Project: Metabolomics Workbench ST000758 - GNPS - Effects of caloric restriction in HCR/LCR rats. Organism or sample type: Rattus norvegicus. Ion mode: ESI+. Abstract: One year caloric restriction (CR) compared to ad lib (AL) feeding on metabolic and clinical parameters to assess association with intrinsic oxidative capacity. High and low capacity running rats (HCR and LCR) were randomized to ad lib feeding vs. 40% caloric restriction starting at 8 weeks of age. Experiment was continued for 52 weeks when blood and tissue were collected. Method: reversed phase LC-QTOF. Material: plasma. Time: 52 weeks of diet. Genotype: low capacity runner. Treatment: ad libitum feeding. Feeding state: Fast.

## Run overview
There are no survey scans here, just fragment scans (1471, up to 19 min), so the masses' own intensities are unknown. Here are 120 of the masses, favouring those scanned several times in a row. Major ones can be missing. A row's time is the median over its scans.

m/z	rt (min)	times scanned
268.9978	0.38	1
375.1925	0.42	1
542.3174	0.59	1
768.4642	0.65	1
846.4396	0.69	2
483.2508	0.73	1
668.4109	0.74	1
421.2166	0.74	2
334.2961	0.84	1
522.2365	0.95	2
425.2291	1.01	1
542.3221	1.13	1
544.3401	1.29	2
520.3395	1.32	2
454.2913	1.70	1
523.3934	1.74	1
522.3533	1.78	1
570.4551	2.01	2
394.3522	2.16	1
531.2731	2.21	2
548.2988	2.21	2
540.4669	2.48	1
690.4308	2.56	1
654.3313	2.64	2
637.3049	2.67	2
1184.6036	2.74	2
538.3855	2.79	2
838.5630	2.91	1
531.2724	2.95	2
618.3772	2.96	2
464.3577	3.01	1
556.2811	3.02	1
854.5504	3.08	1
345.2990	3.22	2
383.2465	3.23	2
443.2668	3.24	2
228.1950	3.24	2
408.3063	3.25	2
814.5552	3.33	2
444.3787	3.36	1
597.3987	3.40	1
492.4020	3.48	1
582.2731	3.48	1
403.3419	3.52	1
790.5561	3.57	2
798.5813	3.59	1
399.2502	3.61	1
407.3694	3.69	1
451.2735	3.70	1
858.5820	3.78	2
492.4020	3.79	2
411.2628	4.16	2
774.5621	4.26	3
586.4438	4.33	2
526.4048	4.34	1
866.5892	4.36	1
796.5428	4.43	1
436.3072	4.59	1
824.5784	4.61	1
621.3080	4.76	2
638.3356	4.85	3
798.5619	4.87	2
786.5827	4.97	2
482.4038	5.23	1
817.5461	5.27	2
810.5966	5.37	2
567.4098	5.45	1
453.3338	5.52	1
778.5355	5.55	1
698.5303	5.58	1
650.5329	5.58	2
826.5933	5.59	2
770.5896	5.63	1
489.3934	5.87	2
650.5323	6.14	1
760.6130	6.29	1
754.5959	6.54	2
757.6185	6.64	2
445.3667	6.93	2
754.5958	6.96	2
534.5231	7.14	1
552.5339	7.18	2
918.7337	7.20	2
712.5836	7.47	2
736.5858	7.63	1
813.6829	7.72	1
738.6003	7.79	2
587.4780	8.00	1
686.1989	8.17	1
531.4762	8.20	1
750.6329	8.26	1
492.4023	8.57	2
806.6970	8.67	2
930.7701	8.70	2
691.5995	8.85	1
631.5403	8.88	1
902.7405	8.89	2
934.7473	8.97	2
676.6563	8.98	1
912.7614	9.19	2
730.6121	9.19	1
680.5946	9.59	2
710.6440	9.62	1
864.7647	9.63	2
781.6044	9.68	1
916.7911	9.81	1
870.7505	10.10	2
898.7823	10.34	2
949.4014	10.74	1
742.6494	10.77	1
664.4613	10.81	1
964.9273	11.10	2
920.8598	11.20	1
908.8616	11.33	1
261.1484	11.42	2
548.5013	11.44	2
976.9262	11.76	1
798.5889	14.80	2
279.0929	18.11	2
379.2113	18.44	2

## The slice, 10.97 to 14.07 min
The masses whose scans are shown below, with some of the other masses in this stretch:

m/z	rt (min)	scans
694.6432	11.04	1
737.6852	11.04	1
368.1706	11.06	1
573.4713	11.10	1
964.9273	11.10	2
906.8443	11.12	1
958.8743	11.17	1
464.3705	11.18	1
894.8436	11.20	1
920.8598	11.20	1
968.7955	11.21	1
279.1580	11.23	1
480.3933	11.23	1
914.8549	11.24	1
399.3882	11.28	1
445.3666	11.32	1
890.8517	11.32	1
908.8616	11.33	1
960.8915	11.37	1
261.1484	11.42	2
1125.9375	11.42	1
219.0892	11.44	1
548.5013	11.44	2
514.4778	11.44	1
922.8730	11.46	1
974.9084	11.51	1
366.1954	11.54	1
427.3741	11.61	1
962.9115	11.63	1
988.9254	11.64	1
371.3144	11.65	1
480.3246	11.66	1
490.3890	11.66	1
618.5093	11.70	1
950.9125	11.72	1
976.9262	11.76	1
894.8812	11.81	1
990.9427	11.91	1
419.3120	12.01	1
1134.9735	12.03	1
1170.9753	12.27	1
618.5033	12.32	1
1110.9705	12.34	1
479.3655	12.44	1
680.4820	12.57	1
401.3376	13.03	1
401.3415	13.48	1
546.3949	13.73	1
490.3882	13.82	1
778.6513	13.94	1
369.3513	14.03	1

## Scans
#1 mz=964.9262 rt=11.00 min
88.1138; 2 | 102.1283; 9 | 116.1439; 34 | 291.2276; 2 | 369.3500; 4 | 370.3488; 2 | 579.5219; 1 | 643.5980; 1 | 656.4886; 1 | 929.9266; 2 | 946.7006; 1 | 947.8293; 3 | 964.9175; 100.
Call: Low-mass fragments fit 116.1439 C7H18N+, 102.1283 C6H16N+. Formula: undetermined. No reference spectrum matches.

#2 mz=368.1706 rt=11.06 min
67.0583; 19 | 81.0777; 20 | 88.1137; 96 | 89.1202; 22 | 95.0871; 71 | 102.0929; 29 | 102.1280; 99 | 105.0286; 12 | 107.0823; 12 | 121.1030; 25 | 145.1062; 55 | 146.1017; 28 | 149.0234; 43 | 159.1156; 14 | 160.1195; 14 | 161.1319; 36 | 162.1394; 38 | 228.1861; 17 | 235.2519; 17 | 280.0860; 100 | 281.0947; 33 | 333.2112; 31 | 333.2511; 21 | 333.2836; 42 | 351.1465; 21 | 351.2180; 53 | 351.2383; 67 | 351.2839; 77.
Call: Losses from the precursor: NH3 to 351.1465. Low-mass fragments fit 102.1280 C6H16N+. Formula: undetermined. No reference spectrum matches.

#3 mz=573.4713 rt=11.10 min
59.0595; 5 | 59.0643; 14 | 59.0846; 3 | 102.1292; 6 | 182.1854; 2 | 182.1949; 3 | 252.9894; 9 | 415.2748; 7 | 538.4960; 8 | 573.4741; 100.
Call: Low-mass fragments fit 59.0846 C4H11+, 59.0595 C2H7N2+. Formula: undetermined. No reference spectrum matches.

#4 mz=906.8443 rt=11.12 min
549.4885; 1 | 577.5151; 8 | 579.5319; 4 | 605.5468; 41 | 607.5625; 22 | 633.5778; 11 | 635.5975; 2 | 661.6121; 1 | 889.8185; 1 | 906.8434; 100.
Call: Lipid: TG 54:1 (C57H108O6, [M+NH4]+).
Fragment ions: 906.8434 precursor; 635.5975 C41H79O4+; 633.5778 C41H77O4+; 607.5625 C39H75O4+; 605.5468 C39H73O4+; 579.5319 C37H71O4+; 577.5151 C37H69O4+

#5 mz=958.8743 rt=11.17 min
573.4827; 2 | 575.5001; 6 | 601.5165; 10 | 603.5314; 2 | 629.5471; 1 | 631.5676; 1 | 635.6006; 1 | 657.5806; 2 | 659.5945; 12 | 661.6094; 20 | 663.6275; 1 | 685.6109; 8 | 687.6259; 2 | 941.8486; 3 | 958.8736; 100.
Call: Level 3: TG 58:3 | C61H112O6 | [M+NH4]+. Sum composition; the individual chains are not resolved.
Fragment ions: 958.8736 precursor; 941.8486 C61H113O6+; 687.6259 C45H83O4+; 685.6109 C45H81O4+; 661.6094 C43H81O4+; 659.5945 C43H79O4+; 657.5806 C43H77O4+; 631.5676 C41H75O4+; 603.5314 C39H71O4+; 601.5165 C39H69O4+; 575.5001 C37H67O4+

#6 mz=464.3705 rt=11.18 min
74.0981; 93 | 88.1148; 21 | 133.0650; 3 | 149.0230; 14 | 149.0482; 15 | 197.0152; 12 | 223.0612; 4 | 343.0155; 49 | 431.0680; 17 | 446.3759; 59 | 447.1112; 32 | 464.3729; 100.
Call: Ion formula C28H50NO4+; adduct and structure open. A better scan would help confirm this. Much of the strong signal is not assigned to this ion.

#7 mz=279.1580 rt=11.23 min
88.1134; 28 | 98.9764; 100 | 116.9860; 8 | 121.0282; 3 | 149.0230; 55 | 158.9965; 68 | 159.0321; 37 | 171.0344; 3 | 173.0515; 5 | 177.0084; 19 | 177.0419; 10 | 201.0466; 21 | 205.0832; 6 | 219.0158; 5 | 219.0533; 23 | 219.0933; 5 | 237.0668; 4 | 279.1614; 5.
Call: Likely calcium adduct ion: CaC10H27N2O4+. Confidence 0.73.

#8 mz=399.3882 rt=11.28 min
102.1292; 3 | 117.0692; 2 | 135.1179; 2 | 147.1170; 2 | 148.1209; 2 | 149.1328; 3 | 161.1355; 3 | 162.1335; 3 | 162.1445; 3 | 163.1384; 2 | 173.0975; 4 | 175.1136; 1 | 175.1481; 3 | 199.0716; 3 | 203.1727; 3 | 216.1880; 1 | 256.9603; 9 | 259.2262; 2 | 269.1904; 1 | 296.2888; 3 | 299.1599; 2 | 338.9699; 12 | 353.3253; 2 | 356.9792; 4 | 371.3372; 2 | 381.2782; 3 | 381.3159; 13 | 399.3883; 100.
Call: Low-mass fragments fit 149.1328 C11H17+, 147.1170 C11H15+, 135.1179 C10H15+. Formula: undetermined. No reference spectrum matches.

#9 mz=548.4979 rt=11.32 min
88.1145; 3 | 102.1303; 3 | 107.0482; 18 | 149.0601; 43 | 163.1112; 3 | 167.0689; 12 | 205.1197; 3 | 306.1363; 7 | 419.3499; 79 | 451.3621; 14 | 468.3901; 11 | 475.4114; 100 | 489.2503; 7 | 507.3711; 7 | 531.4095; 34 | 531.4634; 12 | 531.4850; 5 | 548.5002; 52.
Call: [M+NH4]+ of C35H62O3; probably Irganox 1076, CCCCCCCCCCCCCCCCCCOC(=O)CCc1cc(C(C)(C)C)c(O)c(C(C)(C)C)c1 or a near isomer. Confidence 0.84. Likely class: Fatty Acyls.
Fragment ions: 548.5002 precursor; 475.4114 C31H55O3+; 419.3499 C27H47O3+; 149.0601 C9H9O2+; 107.0482 C7H7O+
Possible structures for C35H62O3 [M+NH4]+ (probability): Irganox 1076, CCCCCCCCCCCCCCCCCCOC(=O)CCc1cc(C(C)(C)C)c(O)c(C(C)(C)C)c1 (37%); octadecyl 3-(2,3-ditert-butyl-4-hydroxyphenyl)propanoate, CCCCCCCCCCCCCCCCCCOC(=O)CCc1ccc(O)c(C(C)(C)C)c1C(C)(C)C (3%); something else (60%)

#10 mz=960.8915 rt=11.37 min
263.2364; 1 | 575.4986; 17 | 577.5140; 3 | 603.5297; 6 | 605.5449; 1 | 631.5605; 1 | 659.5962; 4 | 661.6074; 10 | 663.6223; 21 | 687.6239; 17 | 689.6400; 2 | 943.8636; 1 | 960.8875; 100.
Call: triacylglycerol; TG 58:2; C61H114O6; [M+NH4]+.
Fragment ions: 960.8875 precursor; 943.8636 C61H115O6+; 689.6400 C45H85O4+; 687.6239 C45H83O4+; 659.5962 C43H79O4+

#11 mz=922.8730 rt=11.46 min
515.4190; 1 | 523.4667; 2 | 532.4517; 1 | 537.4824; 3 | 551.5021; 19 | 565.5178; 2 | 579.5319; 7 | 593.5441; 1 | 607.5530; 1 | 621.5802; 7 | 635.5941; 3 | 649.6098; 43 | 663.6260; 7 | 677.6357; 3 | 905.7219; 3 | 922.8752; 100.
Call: Lipid: TG 55:0 (C58H112O6, [M+NH4]+). Sum composition; the individual chains are not resolved.
Fragment ions: 922.8752 precursor; 663.6260 C43H83O4+; 649.6098 C42H81O4+; 635.5941 C41H79O4+; 621.5802 C40H77O4+; 579.5319 C37H71O4+; 551.5021 C35H67O4+

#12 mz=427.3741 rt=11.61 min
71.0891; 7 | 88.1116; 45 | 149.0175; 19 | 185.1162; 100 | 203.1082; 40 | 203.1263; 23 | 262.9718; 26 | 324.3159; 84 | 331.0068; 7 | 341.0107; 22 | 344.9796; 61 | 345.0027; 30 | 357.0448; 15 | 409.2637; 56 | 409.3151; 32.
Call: Best ion formula, uncertain: C26H51O4+. A better scan would help confirm this.

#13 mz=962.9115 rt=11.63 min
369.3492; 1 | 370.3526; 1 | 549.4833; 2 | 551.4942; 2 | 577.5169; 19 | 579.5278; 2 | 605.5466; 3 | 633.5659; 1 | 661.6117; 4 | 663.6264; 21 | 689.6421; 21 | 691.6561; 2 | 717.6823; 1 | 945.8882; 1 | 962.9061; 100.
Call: Level 3: TG 58:1 | C61H116O6 | [M+NH4]+.
Fragment ions: 962.9061 precursor; 691.6561 C45H87O4+; 689.6421 C45H85O4+; 663.6264 C43H83O4+; 661.6117 C43H81O4+; 605.5466 C39H73O4+; 577.5169 C37H69O4+

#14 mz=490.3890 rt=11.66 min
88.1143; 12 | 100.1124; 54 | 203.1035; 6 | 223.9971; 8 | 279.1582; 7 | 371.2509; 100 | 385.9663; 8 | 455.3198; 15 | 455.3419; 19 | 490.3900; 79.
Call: Best ion formula, uncertain: C30H52NO4+.

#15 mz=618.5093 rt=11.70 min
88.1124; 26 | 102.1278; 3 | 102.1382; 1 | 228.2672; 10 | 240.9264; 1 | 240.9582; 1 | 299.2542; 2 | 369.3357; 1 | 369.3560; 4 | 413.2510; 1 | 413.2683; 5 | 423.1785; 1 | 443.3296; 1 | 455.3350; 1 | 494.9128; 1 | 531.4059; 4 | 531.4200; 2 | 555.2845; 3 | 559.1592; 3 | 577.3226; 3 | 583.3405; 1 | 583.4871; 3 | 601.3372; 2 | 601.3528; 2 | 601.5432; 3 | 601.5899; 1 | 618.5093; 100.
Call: Low-mass fragments fit 102.1278 C6H16N+, 88.1124 C5H14N+. Formula: undetermined. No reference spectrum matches.

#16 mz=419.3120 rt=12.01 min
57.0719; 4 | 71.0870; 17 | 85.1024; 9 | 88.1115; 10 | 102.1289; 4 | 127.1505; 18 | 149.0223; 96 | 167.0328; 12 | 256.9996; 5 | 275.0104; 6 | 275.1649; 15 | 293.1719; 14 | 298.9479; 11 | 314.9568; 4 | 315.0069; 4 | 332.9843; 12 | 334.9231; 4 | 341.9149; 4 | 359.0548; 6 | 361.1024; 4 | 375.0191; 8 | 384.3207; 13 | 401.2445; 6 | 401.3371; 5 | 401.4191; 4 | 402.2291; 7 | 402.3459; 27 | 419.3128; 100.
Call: Tentatively Diisononyl phthalate, CC(C)CCCCCCOC(=O)c1ccccc1C(=O)OCCCCCCC(C)C or a related isomer (C26H42O4, [M+H]+). A better scan would help confirm this. Confidence 0.61.
Fragment ions: 419.3128 precursor; 275.1649 C17H23O3+; 167.0328 C8H7O4+; 149.0223 C8H5O3+; 85.1024 C6H13+

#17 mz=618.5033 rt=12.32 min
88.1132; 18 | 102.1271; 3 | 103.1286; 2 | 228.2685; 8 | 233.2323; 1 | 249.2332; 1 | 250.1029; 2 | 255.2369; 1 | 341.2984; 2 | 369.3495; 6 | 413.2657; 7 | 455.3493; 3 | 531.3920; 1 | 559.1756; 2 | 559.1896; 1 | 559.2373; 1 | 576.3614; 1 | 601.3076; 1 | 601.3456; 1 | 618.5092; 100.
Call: Low-mass fragments fit 102.1271 C6H16N+, 88.1132 C5H14N+. Formula: undetermined. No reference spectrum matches.

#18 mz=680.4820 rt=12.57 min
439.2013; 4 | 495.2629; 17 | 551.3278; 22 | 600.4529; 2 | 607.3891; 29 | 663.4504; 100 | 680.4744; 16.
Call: [M+NH4]+ of C42H63O4P; probably Tris(2,4-di-tert-butylphenyl)phosphate, CC(C)(C)c1ccc(OP(=O)(Oc2ccc(C(C)(C)C)cc2C(C)(C)C)Oc2ccc(C(C)(C)C)cc2C(C)(C)C)c(C(C)(C)C)c1 or a near isomer. Confidence 0.78.
Fragment ions: 680.4744 precursor; 663.4504 C42H64O4P+; 607.3891 C38H56O4P+; 551.3278 C34H48O4P+; 495.2629 C30H40O4P+
Possible structures for C42H63O4P [M+NH4]+ (probability): Tris(2,4-di-tert-butylphenyl)phosphate, CC(C)(C)c1ccc(OP(=O)(Oc2ccc(C(C)(C)C)cc2C(C)(C)C)Oc2ccc(C(C)(C)C)cc2C(C)(C)C)c(C(C)(C)C)c1 (36%); tris(3,5-ditert-butylphenyl) phosphate, CC(C)(C)c1cc(OP(=O)(Oc2cc(C(C)(C)C)cc(C(C)(C)C)c2)Oc2cc(C(C)(C)C)cc(C(C)(C)C)c2)cc(C(C)(C)C)c1 (4%); something else (60%)

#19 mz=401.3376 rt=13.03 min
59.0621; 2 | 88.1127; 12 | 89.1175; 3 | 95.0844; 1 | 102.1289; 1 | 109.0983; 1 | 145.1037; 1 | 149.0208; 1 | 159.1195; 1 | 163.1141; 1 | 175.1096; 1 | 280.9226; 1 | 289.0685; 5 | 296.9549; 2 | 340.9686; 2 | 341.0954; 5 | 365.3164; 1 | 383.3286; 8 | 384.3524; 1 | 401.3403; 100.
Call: Losses from the precursor: H2O to 383.3286. Low-mass fragments fit 102.1289 C6H16N+, 88.1127 C5H14N+. Formula: undetermined. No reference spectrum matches.

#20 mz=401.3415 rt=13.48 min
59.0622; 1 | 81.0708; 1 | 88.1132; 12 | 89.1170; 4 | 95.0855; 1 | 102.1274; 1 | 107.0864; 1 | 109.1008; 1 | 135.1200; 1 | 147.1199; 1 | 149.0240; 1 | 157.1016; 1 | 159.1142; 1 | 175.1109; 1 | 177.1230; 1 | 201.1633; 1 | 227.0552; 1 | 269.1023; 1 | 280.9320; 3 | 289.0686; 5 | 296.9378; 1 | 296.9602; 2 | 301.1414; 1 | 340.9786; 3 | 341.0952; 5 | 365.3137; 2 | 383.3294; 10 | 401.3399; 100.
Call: Best ion formula, uncertain: C27H45O2+. A better scan would help confirm this.

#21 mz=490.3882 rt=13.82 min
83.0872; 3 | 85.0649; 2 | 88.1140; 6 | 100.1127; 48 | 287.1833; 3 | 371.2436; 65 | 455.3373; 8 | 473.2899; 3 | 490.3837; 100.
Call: Low-mass fragments fit 100.1127 C6H14N+. Formula candidates: C30H52NO4+ 0.28. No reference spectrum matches.

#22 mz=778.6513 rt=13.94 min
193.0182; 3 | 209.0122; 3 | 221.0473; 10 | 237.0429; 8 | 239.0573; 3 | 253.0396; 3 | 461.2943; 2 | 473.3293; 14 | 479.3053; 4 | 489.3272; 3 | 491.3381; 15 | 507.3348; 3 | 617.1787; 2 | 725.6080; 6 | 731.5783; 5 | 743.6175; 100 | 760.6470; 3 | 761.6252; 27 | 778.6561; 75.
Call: Losses from the precursor: NH3 to 761.6252, H2O + NH3 to 743.6175. Formula: undetermined. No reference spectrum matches.

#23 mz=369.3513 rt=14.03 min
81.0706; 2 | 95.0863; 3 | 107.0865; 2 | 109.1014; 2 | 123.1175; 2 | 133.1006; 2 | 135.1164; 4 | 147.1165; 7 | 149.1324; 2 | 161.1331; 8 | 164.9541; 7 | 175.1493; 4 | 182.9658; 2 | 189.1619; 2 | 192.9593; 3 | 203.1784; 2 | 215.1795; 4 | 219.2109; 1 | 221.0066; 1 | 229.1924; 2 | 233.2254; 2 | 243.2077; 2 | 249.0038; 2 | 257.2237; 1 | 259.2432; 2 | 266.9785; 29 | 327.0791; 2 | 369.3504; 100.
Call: Best ion formula, uncertain: C27H45+. This spectrum alone may not be enough to confirm it.

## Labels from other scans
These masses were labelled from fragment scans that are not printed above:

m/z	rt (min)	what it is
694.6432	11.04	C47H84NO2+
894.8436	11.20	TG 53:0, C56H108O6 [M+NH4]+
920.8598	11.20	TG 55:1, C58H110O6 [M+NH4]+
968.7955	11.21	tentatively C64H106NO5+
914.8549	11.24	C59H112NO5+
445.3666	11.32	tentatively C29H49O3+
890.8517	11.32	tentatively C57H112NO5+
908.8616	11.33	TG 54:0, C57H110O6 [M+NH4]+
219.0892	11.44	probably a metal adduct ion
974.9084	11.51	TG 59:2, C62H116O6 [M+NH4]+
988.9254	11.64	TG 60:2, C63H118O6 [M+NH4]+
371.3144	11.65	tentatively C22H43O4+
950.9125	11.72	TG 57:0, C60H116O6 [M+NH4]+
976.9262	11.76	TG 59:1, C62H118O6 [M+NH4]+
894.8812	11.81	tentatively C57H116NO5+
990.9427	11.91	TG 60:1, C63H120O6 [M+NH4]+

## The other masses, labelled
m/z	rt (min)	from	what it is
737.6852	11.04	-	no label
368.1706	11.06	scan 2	no label
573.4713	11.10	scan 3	no label
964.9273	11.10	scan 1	no label
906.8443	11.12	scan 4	TG 54:1, C57H108O6 [M+NH4]+
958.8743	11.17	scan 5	TG 58:3, C61H112O6 [M+NH4]+
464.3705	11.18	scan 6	probably C28H50NO4+ (the spectrum may be mixed)
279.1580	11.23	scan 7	probably a calcium adduct ion
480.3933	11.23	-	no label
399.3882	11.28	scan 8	no label
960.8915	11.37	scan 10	TG 58:2, C61H114O6 [M+NH4]+
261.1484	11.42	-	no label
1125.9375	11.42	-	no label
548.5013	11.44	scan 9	likely Irganox 1076 or an isomer, C35H62O3 [M+NH4]+, usually a lab contaminant
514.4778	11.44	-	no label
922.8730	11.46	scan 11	TG 55:0, C58H112O6 [M+NH4]+
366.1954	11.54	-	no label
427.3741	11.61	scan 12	tentatively C26H51O4+
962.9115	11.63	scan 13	TG 58:1, C61H116O6 [M+NH4]+
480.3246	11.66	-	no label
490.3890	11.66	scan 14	tentatively C30H52NO4+
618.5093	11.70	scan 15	no label
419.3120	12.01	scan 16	tentatively Diisononyl phthalate or an isomer, C26H42O4 [M+H]+, usually a lab contaminant
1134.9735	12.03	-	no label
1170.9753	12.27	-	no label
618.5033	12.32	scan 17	no label
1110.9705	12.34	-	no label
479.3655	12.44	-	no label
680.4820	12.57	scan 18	likely Tris(2,4-di-tert-butylphenyl)phosphate or an isomer, C42H63O4P [M+NH4]+, usually a lab contaminant
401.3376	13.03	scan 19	no label
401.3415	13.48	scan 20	tentatively C27H45O2+
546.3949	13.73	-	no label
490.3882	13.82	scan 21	no label
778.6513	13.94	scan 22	no label
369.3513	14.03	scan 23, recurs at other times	tentatively C27H45+ (perhaps background, or a peak's tail)